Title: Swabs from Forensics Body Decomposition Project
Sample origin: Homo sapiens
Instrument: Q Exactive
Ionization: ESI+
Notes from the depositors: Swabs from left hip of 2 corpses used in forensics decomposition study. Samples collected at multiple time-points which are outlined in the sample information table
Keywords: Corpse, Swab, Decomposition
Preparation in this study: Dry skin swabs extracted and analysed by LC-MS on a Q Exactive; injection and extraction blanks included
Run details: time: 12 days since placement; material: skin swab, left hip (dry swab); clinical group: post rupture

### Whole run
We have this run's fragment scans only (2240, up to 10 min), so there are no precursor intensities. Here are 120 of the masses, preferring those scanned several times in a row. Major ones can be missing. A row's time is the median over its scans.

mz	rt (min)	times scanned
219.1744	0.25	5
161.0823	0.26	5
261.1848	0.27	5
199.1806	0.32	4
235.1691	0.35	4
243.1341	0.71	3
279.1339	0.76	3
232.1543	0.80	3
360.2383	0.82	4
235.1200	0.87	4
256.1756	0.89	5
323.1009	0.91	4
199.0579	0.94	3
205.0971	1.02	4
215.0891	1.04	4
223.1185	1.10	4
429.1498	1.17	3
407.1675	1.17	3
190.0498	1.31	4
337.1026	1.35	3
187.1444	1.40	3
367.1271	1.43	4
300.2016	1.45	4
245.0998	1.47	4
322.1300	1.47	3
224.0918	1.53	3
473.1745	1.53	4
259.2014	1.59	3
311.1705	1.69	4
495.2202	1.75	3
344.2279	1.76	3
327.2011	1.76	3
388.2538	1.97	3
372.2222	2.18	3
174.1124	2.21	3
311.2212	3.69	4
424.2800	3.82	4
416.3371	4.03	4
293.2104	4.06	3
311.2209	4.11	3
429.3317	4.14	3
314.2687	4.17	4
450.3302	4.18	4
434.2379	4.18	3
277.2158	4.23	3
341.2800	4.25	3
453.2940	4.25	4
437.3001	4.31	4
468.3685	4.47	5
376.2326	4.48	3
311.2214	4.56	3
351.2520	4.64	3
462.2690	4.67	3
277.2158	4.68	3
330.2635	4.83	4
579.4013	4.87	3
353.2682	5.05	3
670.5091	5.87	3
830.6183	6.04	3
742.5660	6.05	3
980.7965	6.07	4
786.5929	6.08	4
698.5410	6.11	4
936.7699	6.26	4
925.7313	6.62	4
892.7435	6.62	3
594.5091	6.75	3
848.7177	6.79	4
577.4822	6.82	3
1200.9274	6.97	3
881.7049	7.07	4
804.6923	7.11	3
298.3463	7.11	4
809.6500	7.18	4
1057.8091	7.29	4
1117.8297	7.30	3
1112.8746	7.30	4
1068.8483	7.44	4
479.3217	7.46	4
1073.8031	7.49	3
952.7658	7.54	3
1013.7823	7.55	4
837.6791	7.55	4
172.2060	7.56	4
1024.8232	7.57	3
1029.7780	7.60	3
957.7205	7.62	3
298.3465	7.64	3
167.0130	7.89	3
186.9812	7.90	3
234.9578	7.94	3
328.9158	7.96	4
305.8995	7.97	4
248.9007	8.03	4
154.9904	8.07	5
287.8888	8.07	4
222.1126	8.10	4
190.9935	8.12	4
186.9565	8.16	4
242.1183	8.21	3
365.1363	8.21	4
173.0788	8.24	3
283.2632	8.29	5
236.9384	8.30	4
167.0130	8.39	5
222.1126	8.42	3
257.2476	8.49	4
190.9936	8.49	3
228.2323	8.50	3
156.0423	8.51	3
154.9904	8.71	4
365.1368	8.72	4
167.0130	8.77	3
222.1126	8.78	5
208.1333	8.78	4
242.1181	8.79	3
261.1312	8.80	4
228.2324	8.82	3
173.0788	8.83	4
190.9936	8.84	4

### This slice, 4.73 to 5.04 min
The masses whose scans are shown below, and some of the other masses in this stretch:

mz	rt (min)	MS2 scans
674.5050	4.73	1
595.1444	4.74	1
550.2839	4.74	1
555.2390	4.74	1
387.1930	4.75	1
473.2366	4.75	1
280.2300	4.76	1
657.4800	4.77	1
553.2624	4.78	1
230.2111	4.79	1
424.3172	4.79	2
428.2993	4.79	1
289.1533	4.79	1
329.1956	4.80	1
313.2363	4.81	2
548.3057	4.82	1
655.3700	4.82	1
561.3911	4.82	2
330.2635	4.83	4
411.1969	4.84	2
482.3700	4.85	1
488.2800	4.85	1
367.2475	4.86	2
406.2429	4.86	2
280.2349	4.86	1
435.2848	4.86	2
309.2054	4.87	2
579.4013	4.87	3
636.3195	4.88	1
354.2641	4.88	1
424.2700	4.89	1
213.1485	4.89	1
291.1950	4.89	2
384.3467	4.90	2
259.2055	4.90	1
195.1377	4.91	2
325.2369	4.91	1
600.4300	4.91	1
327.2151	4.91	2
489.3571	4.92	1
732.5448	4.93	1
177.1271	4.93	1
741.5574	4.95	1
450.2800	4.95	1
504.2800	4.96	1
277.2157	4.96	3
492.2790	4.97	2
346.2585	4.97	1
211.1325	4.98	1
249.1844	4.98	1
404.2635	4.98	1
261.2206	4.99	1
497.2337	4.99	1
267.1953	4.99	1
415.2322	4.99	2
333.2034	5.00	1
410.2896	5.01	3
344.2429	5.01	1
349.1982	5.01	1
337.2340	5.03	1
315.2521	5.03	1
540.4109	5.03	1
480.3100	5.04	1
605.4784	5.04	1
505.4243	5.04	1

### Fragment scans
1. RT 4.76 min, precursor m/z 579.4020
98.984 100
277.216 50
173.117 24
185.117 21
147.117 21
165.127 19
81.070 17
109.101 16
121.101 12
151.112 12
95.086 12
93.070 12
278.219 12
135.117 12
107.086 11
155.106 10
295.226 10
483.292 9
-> By mass alone: 147.117 C11H15+, 135.117 C10H15+, 121.101 C9H13+, 109.101 C8H13+, 107.086 C8H11+, 95.086 C7H11+, 93.070 C7H9+, 81.070 C6H9+. Formula candidates: C30H60O8P+ 0.40.

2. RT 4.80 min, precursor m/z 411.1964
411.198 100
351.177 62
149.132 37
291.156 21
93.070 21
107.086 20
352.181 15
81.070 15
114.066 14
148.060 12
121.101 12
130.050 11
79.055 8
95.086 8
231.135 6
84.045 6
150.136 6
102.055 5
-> Likely formula C19H32O8 ([M+Na]+, ion C19H32NaO8+). Likely class: Carboxylic acids and derivatives.
Fragment ions: 79.055 = C6H7+; 81.070 = C6H9+; 93.070 = C7H9+; 95.086 = C7H11+; 107.086 = C8H11+; 121.101 = C9H13+; 149.132 = C11H17+; 231.135 = C13H20NaO2+; 291.156 = C15H24NaO4+; 351.177 = C17H28NaO6+ (C2H4O2 lost); 411.198 = precursor

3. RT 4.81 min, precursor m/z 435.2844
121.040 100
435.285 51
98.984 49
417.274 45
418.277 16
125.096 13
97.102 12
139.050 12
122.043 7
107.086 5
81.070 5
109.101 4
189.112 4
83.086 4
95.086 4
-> Mass differences fit H2O to 417.274. By mass alone: 139.050 C6H7N2O2+, 107.086 C8H11+, 97.102 C7H13+.

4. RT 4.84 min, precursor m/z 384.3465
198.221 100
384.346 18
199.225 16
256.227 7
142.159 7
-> Composition C23H46NO3+; not identified further.
Fragment ions: 142.159 = C9H20N+; 198.221 = C13H28N+; 256.227 = C15H30NO2+; 384.346 = precursor

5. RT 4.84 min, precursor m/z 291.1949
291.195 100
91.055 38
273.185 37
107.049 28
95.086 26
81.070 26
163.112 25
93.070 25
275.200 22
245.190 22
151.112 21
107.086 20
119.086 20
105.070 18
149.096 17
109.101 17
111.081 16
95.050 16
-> Level 3: related to the [M+H]+ ion of 1,7,7-Trimethyl-1,2,3,3a,5a,6,7,8-Octahydrocyclopenta[c]pentalene-4-Carboxylic Acid, CC1CCC2C(C(=O)O)=CC3CC(C)(C)CC132, with +C3H4O (+56.0262 Da). Formula C18H26O3, [M+H]+. Treat the relationship as a lead only.
Fragment ions: 81.070 = C6H9+; 91.055 = C7H7+; 93.070 = C7H9+; 95.050 = C6H7O+; 95.086 = C7H11+; 105.070 = C8H9+; 107.049 = C7H7O+; 107.086 = C8H11+; 109.101 = C8H13+; 111.081 = C7H11O+; 119.086 = C9H11+; 149.096 = C10H13O+; 151.112 = C10H15O+; 163.112 = C11H15O+; 245.190 = C17H25O+ (CH2O2 lost); 273.185 = C18H25O2+ (H2O lost); 291.195 = precursor

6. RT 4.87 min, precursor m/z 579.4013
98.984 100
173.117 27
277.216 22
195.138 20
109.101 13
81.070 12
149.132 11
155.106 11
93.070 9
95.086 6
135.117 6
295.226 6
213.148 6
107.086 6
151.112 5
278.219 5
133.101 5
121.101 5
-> By mass alone: 149.132 C11H17+, 135.117 C10H15+, 109.101 C8H13+, 107.086 C8H11+, 95.086 C7H11+, 93.070 C7H9+, 81.070 C6H9+. Formula candidates: C30H60O8P+ 0.39.

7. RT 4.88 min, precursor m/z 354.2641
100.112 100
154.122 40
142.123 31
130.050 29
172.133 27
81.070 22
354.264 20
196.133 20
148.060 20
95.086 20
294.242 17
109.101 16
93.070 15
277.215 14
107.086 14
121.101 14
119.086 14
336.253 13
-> Ion formula probably C20H36NO4+.
Fragment ions: 81.070 = C6H9+; 93.070 = C7H9+; 95.086 = C7H11+; 100.112 = C6H14N+; 107.086 = C8H11+; 109.101 = C8H13+; 119.086 = C9H11+; 121.101 = C9H13+; 130.050 = C5H8NO3+; 142.123 = C8H16NO+; 148.060 = C5H10NO4+; 154.122 = C9H16NO+; 172.133 = C9H18NO2+; 196.133 = C11H18NO2+; 277.215 = C18H29O2+ (C2H7NO2 lost); 294.242 = C18H32NO2+ (C2H4O2 lost); 336.253 = C20H34NO3+ (H2O lost); 354.264 = precursor

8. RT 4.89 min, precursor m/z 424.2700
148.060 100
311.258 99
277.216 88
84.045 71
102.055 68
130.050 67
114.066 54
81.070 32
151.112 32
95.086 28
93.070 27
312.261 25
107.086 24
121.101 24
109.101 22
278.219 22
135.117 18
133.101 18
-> Likely formula C23H37NO6 ([M+H]+, ion C23H38NO6+). Likely class: Carboxylic acids and derivatives.
Fragment ions: 81.070 = C6H9+; 84.045 = C4H6NO+; 93.070 = C7H9+; 95.086 = C7H11+; 102.055 = C4H8NO2+; 107.086 = C8H11+; 109.101 = C8H13+; 121.101 = C9H13+; 130.050 = C5H8NO3+; 135.117 = C10H15+; 148.060 = C5H10NO4+; 151.112 = C10H15O+; 277.216 = C18H29O2+; 311.258 = C19H35O3+

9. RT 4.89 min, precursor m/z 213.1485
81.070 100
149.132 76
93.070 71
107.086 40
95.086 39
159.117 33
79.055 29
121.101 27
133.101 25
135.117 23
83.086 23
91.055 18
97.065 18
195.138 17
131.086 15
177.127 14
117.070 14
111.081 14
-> Composition C12H21O3+; not identified further.
Fragment ions: 79.055 = C6H7+; 81.070 = C6H9+; 83.086 = C6H11+; 91.055 = C7H7+; 93.070 = C7H9+; 95.086 = C7H11+; 97.065 = C6H9O+; 107.086 = C8H11+; 111.081 = C7H11O+; 117.070 = C9H9+; 121.101 = C9H13+ (C3H8O3 lost); 131.086 = C10H11+; 135.117 = C10H15+ (C2H6O3 lost); 149.132 = C11H17+ (CH2O2 + H2O lost); 159.117 = C12H15+ (3 H2O lost); 177.127 = C12H17O+ (2 H2O lost); 195.138 = C12H19O2+ (H2O lost)

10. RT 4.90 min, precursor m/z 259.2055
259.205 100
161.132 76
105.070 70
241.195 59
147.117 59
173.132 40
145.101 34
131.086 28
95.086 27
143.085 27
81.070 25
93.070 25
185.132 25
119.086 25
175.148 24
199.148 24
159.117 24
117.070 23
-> Formula only (level 4): ion C18H27O+; adduct uncertain.
Fragment ions: 81.070 = C6H9+; 93.070 = C7H9+; 95.086 = C7H11+; 105.070 = C8H9+; 117.070 = C9H9+; 119.086 = C9H11+; 131.086 = C10H11+; 143.085 = C11H11+; 145.101 = C11H13+; 147.117 = C11H15+; 159.117 = C12H15+; 161.132 = C12H17+ (C6H10O lost); 173.132 = C13H17+ (C5H10O lost); 175.148 = C13H19+ (C5H8O lost); 185.132 = C14H17+ (C4H10O lost); 199.148 = C15H19+ (C3H8O lost); 241.195 = C18H25+ (H2O lost); 259.205 = precursor

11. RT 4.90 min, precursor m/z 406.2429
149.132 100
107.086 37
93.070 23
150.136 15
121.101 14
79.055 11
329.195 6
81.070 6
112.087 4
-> Appears at about the same time as scan 2, and together they fit one molecule, C19H32O8, as [M+Na]+ there and [M+NH4]+ here. So this ion is probably C19H36NO8+.
Fragment ions: 79.055 = C6H7+; 81.070 = C6H9+; 93.070 = C7H9+; 107.086 = C8H11+; 121.101 = C9H13+; 149.132 = C11H17+; 329.195 = C17H29O6+ (C2H7NO2 lost)

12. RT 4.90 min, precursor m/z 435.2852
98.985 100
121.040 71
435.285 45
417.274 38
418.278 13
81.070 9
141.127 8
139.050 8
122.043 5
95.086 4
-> Mass differences fit H2O to 417.274. By mass alone: 139.050 C6H7N2O2+, 81.070 C6H9+.

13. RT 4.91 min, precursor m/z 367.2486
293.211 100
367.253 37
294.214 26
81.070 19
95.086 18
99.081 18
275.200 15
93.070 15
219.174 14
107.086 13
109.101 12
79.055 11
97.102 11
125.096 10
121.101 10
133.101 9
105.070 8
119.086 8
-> Ion formula probably C21H35O5+. This scan alone may not settle the call.
Fragment ions: 79.055 = C6H7+; 81.070 = C6H9+; 93.070 = C7H9+; 95.086 = C7H11+; 97.102 = C7H13+; 99.081 = C6H11O+; 105.070 = C8H9+; 107.086 = C8H11+; 109.101 = C8H13+; 119.086 = C9H11+; 121.101 = C9H13+; 125.096 = C8H13O+; 219.174 = C15H23O+; 275.200 = C18H27O2+ (C3H8O3 lost); 293.211 = C18H29O3+ (C3H6O2 lost)

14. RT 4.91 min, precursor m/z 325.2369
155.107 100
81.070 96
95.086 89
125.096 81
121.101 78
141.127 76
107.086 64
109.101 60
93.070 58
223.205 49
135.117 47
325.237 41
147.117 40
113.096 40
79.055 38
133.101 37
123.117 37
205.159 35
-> Composition C19H33O4+; not identified further.
Fragment ions: 79.055 = C6H7+; 81.070 = C6H9+; 93.070 = C7H9+; 95.086 = C7H11+; 107.086 = C8H11+; 109.101 = C8H13+; 113.096 = C7H13O+; 121.101 = C9H13+; 123.117 = C9H15+; 125.096 = C8H13O+; 135.117 = C10H15+; 141.127 = C9H17O+; 147.117 = C11H15+; 155.107 = C9H15O2+; 205.159 = C14H21O+; 223.205 = C15H27O+; 325.237 = precursor

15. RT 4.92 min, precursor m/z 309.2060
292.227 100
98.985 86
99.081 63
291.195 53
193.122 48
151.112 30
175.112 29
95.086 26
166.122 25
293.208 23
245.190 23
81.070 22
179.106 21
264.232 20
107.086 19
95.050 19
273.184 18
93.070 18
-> Composition C18H29O4+; not identified further.
Fragment ions: 81.070 = C6H9+; 93.070 = C7H9+; 95.050 = C6H7O+; 95.086 = C7H11+; 99.081 = C6H11O+; 107.086 = C8H11+; 151.112 = C10H15O+; 175.112 = C12H15O+; 179.106 = C11H15O2+; 193.122 = C12H17O2+; 245.190 = C17H25O+ (CH2O2 + H2O lost); 273.184 = C18H25O2+ (2 H2O lost); 291.195 = C18H27O3+ (H2O lost)

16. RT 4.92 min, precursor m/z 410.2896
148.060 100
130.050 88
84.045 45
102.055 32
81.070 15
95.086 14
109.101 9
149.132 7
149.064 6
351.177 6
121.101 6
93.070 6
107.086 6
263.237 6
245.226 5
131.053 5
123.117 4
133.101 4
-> Likely formula C23H39NO5 ([M+H]+, ion C23H40NO5+). Likely class: Carboxylic acids and derivatives.
Fragment ions: 81.070 = C6H9+; 84.045 = C4H6NO+; 93.070 = C7H9+; 95.086 = C7H11+; 102.055 = C4H8NO2+; 107.086 = C8H11+; 109.101 = C8H13+; 121.101 = C9H13+; 123.117 = C9H15+; 130.050 = C5H8NO3+; 148.060 = C5H10NO4+; 149.132 = C11H17+; 245.226 = C18H29+; 263.237 = C18H31O+

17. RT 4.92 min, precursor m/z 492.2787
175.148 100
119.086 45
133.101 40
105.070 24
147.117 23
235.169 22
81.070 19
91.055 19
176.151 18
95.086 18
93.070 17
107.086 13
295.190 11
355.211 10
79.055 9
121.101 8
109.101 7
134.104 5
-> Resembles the [M+NH4]+ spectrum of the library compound (CC(=CCC(COC1OC(CO)C(O)C(O)C1O)C(C)C(=O)O)CC1CC(C)C(=O)O1, m/z 464.2490); the precursor differs by +C2H4. So [M+NH4]+ of C23H38O10. The formula is firmer than the structure.
Fragment ions: 79.055 = C6H7+; 81.070 = C6H9+; 91.055 = C7H7+; 93.070 = C7H9+; 95.086 = C7H11+; 105.070 = C8H9+; 107.086 = C8H11+; 109.101 = C8H13+; 119.086 = C9H11+; 121.101 = C9H13+; 147.117 = C11H15+; 175.148 = C13H19+

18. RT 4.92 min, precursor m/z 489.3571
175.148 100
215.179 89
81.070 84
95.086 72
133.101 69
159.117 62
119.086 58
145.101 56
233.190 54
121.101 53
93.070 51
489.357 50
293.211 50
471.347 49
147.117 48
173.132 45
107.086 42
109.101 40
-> Composition C30H49O5+; not identified further.
Fragment ions: 81.070 = C6H9+; 93.070 = C7H9+; 95.086 = C7H11+; 107.086 = C8H11+; 109.101 = C8H13+; 119.086 = C9H11+; 121.101 = C9H13+; 145.101 = C11H13+; 147.117 = C11H15+; 159.117 = C12H15+; 173.132 = C13H17+; 175.148 = C13H19+; 215.179 = C16H23+; 233.190 = C16H25O+; 293.211 = C18H29O3+; 471.347 = C30H47O4+ (H2O lost); 489.357 = precursor

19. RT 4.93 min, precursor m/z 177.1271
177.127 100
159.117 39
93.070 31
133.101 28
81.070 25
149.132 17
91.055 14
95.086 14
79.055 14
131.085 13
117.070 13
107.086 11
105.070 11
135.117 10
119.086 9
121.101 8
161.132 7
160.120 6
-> Composition C12H17O+; not identified further.
Fragment ions: 79.055 = C6H7+ (C6H10O lost); 81.070 = C6H9+ (C6H8O lost); 91.055 = C7H7+ (C5H10O lost); 93.070 = C7H9+ (C5H8O lost); 95.086 = C7H11+ (C5H6O lost); 105.070 = C8H9+ (C4H8O lost); 107.086 = C8H11+ (C4H6O lost); 117.070 = C9H9+ (C3H8O lost); 119.086 = C9H11+ (C3H6O lost); 121.101 = C9H13+ (C3H4O lost); 131.085 = C10H11+ (C2H6O lost); 135.117 = C10H15+ (C2H2O lost); 149.132 = C11H17+ (CO lost); 159.117 = C12H15+ (H2O lost); 177.127 = precursor

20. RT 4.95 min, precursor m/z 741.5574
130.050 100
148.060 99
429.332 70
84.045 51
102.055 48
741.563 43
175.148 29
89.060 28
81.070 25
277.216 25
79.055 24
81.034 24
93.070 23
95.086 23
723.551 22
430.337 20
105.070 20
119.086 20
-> Mass differences fit H2O to 723.551. By mass alone: 130.050 C5H8NO3+, 119.086 C9H11+, 105.070 C8H9+, 102.055 C4H8NO2+, 95.086 C7H11+, 93.070 C7H9+, 89.060 C4H9O2+, 84.045 C4H6NO+, 81.070 C6H9+, 81.034 C5H5O+, 79.055 C6H7+.

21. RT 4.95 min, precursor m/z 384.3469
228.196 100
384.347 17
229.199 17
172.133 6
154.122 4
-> Likely formula C23H45NO3 ([M+H]+, ion C23H46NO3+).
Fragment ions: 154.122 = C9H16NO+; 172.133 = C9H18NO2+; 228.196 = C13H26NO2+; 384.347 = precursor

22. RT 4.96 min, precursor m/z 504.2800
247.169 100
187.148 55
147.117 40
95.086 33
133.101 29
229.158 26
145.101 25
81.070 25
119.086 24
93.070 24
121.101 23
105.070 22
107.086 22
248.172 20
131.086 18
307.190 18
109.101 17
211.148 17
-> Likely formula C24H38O10 ([M+NH4]+, ion C24H42NO10+).
Fragment ions: 81.070 = C6H9+; 93.070 = C7H9+; 95.086 = C7H11+; 105.070 = C8H9+; 107.086 = C8H11+; 109.101 = C8H13+; 119.086 = C9H11+; 121.101 = C9H13+; 131.086 = C10H11+; 145.101 = C11H13+; 147.117 = C11H15+; 187.148 = C14H19+; 211.148 = C16H19+; 229.158 = C16H21O+; 247.169 = C16H23O2+; 307.190 = C18H27O4+

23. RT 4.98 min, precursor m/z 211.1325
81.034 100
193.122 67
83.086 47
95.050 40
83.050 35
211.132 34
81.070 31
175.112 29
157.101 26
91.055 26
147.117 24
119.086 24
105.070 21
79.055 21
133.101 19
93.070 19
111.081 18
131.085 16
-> Composition C12H19O3+; not identified further.
Ranked candidates for C12H18O3 [M+H]+: 2-furan-octanoic acid, O=C(O)CCCCCCCc1ccco1: 0.29; something else: 0.71
Fragment ions: 79.055 = C6H7+; 81.034 = C5H5O+; 81.070 = C6H9+; 83.050 = C5H7O+; 83.086 = C6H11+; 91.055 = C7H7+; 93.070 = C7H9+; 95.050 = C6H7O+; 105.070 = C8H9+; 111.081 = C7H11O+; 119.086 = C9H11+ (C3H8O3 lost); 131.085 = C10H11+; 147.117 = C11H15+ (CH2O2 + H2O lost); 157.101 = C12H13+ (3 H2O lost); 175.112 = C12H15O+ (2 H2O lost); 193.122 = C12H17O2+ (H2O lost); 211.132 = precursor

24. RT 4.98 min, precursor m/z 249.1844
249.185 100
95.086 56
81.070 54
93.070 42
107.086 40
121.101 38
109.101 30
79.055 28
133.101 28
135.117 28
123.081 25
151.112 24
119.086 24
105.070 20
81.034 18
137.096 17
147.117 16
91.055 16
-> Composition C16H25O2+; not identified further.
Fragment ions: 79.055 = C6H7+; 81.034 = C5H5O+; 81.070 = C6H9+; 91.055 = C7H7+; 93.070 = C7H9+; 95.086 = C7H11+; 105.070 = C8H9+; 107.086 = C8H11+; 109.101 = C8H13+; 119.086 = C9H11+; 121.101 = C9H13+; 123.081 = C8H11O+; 135.117 = C10H15+; 137.096 = C9H13O+; 147.117 = C11H15+; 151.112 = C10H15O+ (C6H10O lost); 249.185 = precursor

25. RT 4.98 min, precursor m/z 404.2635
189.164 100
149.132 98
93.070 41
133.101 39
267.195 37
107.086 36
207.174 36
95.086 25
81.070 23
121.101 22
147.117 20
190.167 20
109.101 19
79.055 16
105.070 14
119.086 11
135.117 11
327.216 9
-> Likely formula C20H34O7 ([M+NH4]+, ion C20H38NO7+).
Fragment ions: 79.055 = C6H7+; 81.070 = C6H9+; 93.070 = C7H9+; 95.086 = C7H11+; 105.070 = C8H9+; 107.086 = C8H11+; 109.101 = C8H13+; 119.086 = C9H11+; 121.101 = C9H13+; 135.117 = C10H15+; 147.117 = C11H15+; 149.132 = C11H17+; 189.164 = C14H21+; 207.174 = C14H23O+; 267.195 = C16H27O3+; 327.216 = C18H31O5+ (C2H7NO2 lost)

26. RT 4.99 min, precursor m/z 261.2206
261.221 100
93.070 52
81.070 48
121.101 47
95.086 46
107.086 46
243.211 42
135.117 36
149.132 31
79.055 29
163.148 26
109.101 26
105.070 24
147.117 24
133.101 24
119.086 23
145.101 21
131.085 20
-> Composition C18H29O+; not identified further.
Fragment ions: 79.055 = C6H7+; 81.070 = C6H9+; 93.070 = C7H9+; 95.086 = C7H11+; 105.070 = C8H9+; 107.086 = C8H11+; 109.101 = C8H13+; 119.086 = C9H11+; 121.101 = C9H13+; 131.085 = C10H11+; 135.117 = C10H15+; 145.101 = C11H13+; 147.117 = C11H15+; 149.132 = C11H17+; 163.148 = C12H19+ (C6H10O lost); 243.211 = C18H27+ (H2O lost); 261.221 = precursor

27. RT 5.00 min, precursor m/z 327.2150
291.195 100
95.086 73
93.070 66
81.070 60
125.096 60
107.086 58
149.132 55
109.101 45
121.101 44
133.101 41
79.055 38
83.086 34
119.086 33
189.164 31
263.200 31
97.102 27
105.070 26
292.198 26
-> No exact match. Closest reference: FA 18:2;O3 ([M+H-H2O]+ 311.2217), shifted by +15.9949 (+O). Ion formula C18H31O5+. The link is tentative.
Fragment ions: 79.055 = C6H7+; 81.070 = C6H9+; 83.086 = C6H11+; 93.070 = C7H9+; 95.086 = C7H11+; 97.102 = C7H13+; 105.070 = C8H9+; 107.086 = C8H11+; 109.101 = C8H13+; 119.086 = C9H11+; 121.101 = C9H13+; 125.096 = C8H13O+; 149.132 = C11H17+; 291.195 = C18H27O3+ (2 H2O lost)

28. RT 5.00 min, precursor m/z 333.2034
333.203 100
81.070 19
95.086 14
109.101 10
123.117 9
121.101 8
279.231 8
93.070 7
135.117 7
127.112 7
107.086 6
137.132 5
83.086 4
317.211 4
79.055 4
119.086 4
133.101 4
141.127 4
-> Likely formula C18H30O4 ([M+Na]+, ion C18H30NaO4+).
Fragment ions: 79.055 = C6H7+; 81.070 = C6H9+; 83.086 = C6H11+; 93.070 = C7H9+; 95.086 = C7H11+; 107.086 = C8H11+; 109.101 = C8H13+; 119.086 = C9H11+; 121.101 = C9H13+; 123.117 = C9H15+; 127.112 = C8H15O+; 135.117 = C10H15+; 137.132 = C10H17+; 141.127 = C9H17O+; 333.203 = precursor

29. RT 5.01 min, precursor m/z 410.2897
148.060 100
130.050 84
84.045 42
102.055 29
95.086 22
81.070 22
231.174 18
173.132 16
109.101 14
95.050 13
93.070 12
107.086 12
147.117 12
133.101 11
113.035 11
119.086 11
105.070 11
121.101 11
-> Likely formula C23H39NO5 ([M+H]+, ion C23H40NO5+). Likely class: Carboxylic acids and derivatives.
Fragment ions: 81.070 = C6H9+; 84.045 = C4H6NO+; 93.070 = C7H9+; 95.050 = C6H7O+; 95.086 = C7H11+; 102.055 = C4H8NO2+; 105.070 = C8H9+; 107.086 = C8H11+; 109.101 = C8H13+; 119.086 = C9H11+; 121.101 = C9H13+; 130.050 = C5H8NO3+; 147.117 = C11H15+; 148.060 = C5H10NO4+; 173.132 = C13H17+; 231.174 = C16H23O+

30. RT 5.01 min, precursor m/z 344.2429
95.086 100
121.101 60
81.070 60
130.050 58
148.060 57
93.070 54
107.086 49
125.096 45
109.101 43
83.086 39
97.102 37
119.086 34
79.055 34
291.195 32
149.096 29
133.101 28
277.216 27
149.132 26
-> Composition C18H34NO5+; not identified further.
Fragment ions: 79.055 = C6H7+; 81.070 = C6H9+; 83.086 = C6H11+; 93.070 = C7H9+; 95.086 = C7H11+; 97.102 = C7H13+; 107.086 = C8H11+; 109.101 = C8H13+; 119.086 = C9H11+; 121.101 = C9H13+; 125.096 = C8H13O+; 149.096 = C10H13O+; 149.132 = C11H17+; 291.195 = C18H27O3+ (2 H2O + NH3 lost)

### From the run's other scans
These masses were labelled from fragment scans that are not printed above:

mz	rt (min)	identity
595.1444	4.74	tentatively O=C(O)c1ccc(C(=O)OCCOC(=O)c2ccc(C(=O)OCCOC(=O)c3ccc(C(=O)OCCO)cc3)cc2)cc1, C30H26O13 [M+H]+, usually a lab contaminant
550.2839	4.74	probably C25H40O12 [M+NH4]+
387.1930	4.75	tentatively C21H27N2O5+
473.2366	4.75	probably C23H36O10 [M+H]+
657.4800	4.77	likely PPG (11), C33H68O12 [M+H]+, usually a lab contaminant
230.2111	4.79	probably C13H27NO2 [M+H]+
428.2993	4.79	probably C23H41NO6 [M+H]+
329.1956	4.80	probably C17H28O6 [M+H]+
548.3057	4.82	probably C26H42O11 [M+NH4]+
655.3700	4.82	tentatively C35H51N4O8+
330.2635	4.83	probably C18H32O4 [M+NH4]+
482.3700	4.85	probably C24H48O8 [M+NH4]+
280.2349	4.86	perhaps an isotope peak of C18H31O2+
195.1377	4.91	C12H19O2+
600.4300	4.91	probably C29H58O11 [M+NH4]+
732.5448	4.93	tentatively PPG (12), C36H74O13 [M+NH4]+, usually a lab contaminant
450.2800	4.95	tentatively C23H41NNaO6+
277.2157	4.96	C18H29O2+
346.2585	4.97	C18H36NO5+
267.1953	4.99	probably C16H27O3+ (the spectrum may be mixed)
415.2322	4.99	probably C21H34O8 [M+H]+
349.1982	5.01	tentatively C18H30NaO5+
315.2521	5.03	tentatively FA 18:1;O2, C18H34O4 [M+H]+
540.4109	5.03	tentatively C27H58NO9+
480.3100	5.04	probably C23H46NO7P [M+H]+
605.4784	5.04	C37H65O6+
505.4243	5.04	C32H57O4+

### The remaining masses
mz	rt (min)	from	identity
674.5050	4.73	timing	probably [M+NH4]+ of the molecule that gives 657.4800 (likely PPG (11)), usually a lab contaminant
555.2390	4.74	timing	probably [M+Na]+ of the molecule that gives 550.2839 (C25H40O12)
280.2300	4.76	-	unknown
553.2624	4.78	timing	probably [M+Na]+ of the molecule that gives 548.3057 (C26H42O11)
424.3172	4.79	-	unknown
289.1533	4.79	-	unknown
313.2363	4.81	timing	probably [M+H]+ of the molecule that gives 330.2635 (C18H32O4)
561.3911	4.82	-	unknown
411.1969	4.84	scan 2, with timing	probably [M+Na]+ of the molecule that gives 406.2429 (C19H32O8)
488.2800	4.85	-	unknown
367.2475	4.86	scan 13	tentatively C21H35O5+
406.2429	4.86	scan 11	probably C19H32O8 [M+NH4]+
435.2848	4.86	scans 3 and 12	unknown
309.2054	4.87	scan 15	C18H29O4+
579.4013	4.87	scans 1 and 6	unknown
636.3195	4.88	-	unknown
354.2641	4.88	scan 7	tentatively C20H36NO4+
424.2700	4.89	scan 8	probably C23H37NO6 [M+H]+
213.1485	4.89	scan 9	C12H21O3+
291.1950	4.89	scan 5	probably C18H26O3 [M+H]+
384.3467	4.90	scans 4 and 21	probably C23H45NO3 [M+H]+
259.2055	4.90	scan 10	C18H27O+
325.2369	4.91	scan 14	C19H33O4+
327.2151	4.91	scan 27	C18H31O5+
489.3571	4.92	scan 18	C30H49O5+
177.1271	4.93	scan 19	C12H17O+
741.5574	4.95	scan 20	unknown
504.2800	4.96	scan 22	probably C24H38O10 [M+NH4]+
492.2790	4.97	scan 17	probably C23H38O10 [M+NH4]+
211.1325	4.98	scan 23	C12H19O3+
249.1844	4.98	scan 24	C16H25O2+
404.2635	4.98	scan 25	probably C20H34O7 [M+NH4]+
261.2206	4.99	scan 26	C18H29O+
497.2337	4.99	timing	probably [M+Na]+ of the molecule that gives 492.2790 (C23H38O10)
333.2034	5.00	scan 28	probably C18H30O4 [M+Na]+
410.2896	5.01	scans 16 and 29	probably C23H39NO5 [M+H]+
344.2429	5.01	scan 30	C18H34NO5+
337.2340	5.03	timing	probably [M+Na]+ of the molecule that gives 315.2521 (tentatively FA 18:1;O2)

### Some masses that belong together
- At 4.74 min, 2 masses probably come from one molecule, C25H40O12: 550.2839 [M+NH4]+ and 555.2390 [M+Na]+.
- At 4.77 min, 2 masses probably come from one molecule, likely PPG (11) (C33H68O12), usually a lab contaminant: 657.4800 [M+H]+ and 674.5050 [M+NH4]+.
- At 4.82 min, 2 masses probably come from one molecule, C26H42O11: 548.3057 [M+NH4]+ and 553.2624 [M+Na]+.
- At 4.83 min, 2 masses probably come from one molecule, C18H32O4: 330.2635 [M+NH4]+ and 313.2363 [M+H]+.
- At 4.86 min, 2 masses probably come from one molecule, C19H32O8: 406.2429 [M+NH4]+ and 411.1969 [M+Na]+.
- At 4.97 min, 2 masses probably come from one molecule, C23H38O10: 492.2790 [M+NH4]+ and 497.2337 [M+Na]+.
- At 5.03 min, 2 masses probably come from one molecule, tentatively FA 18:1;O2 (C18H34O4): 315.2521 [M+H]+ and 337.2340 [M+Na]+.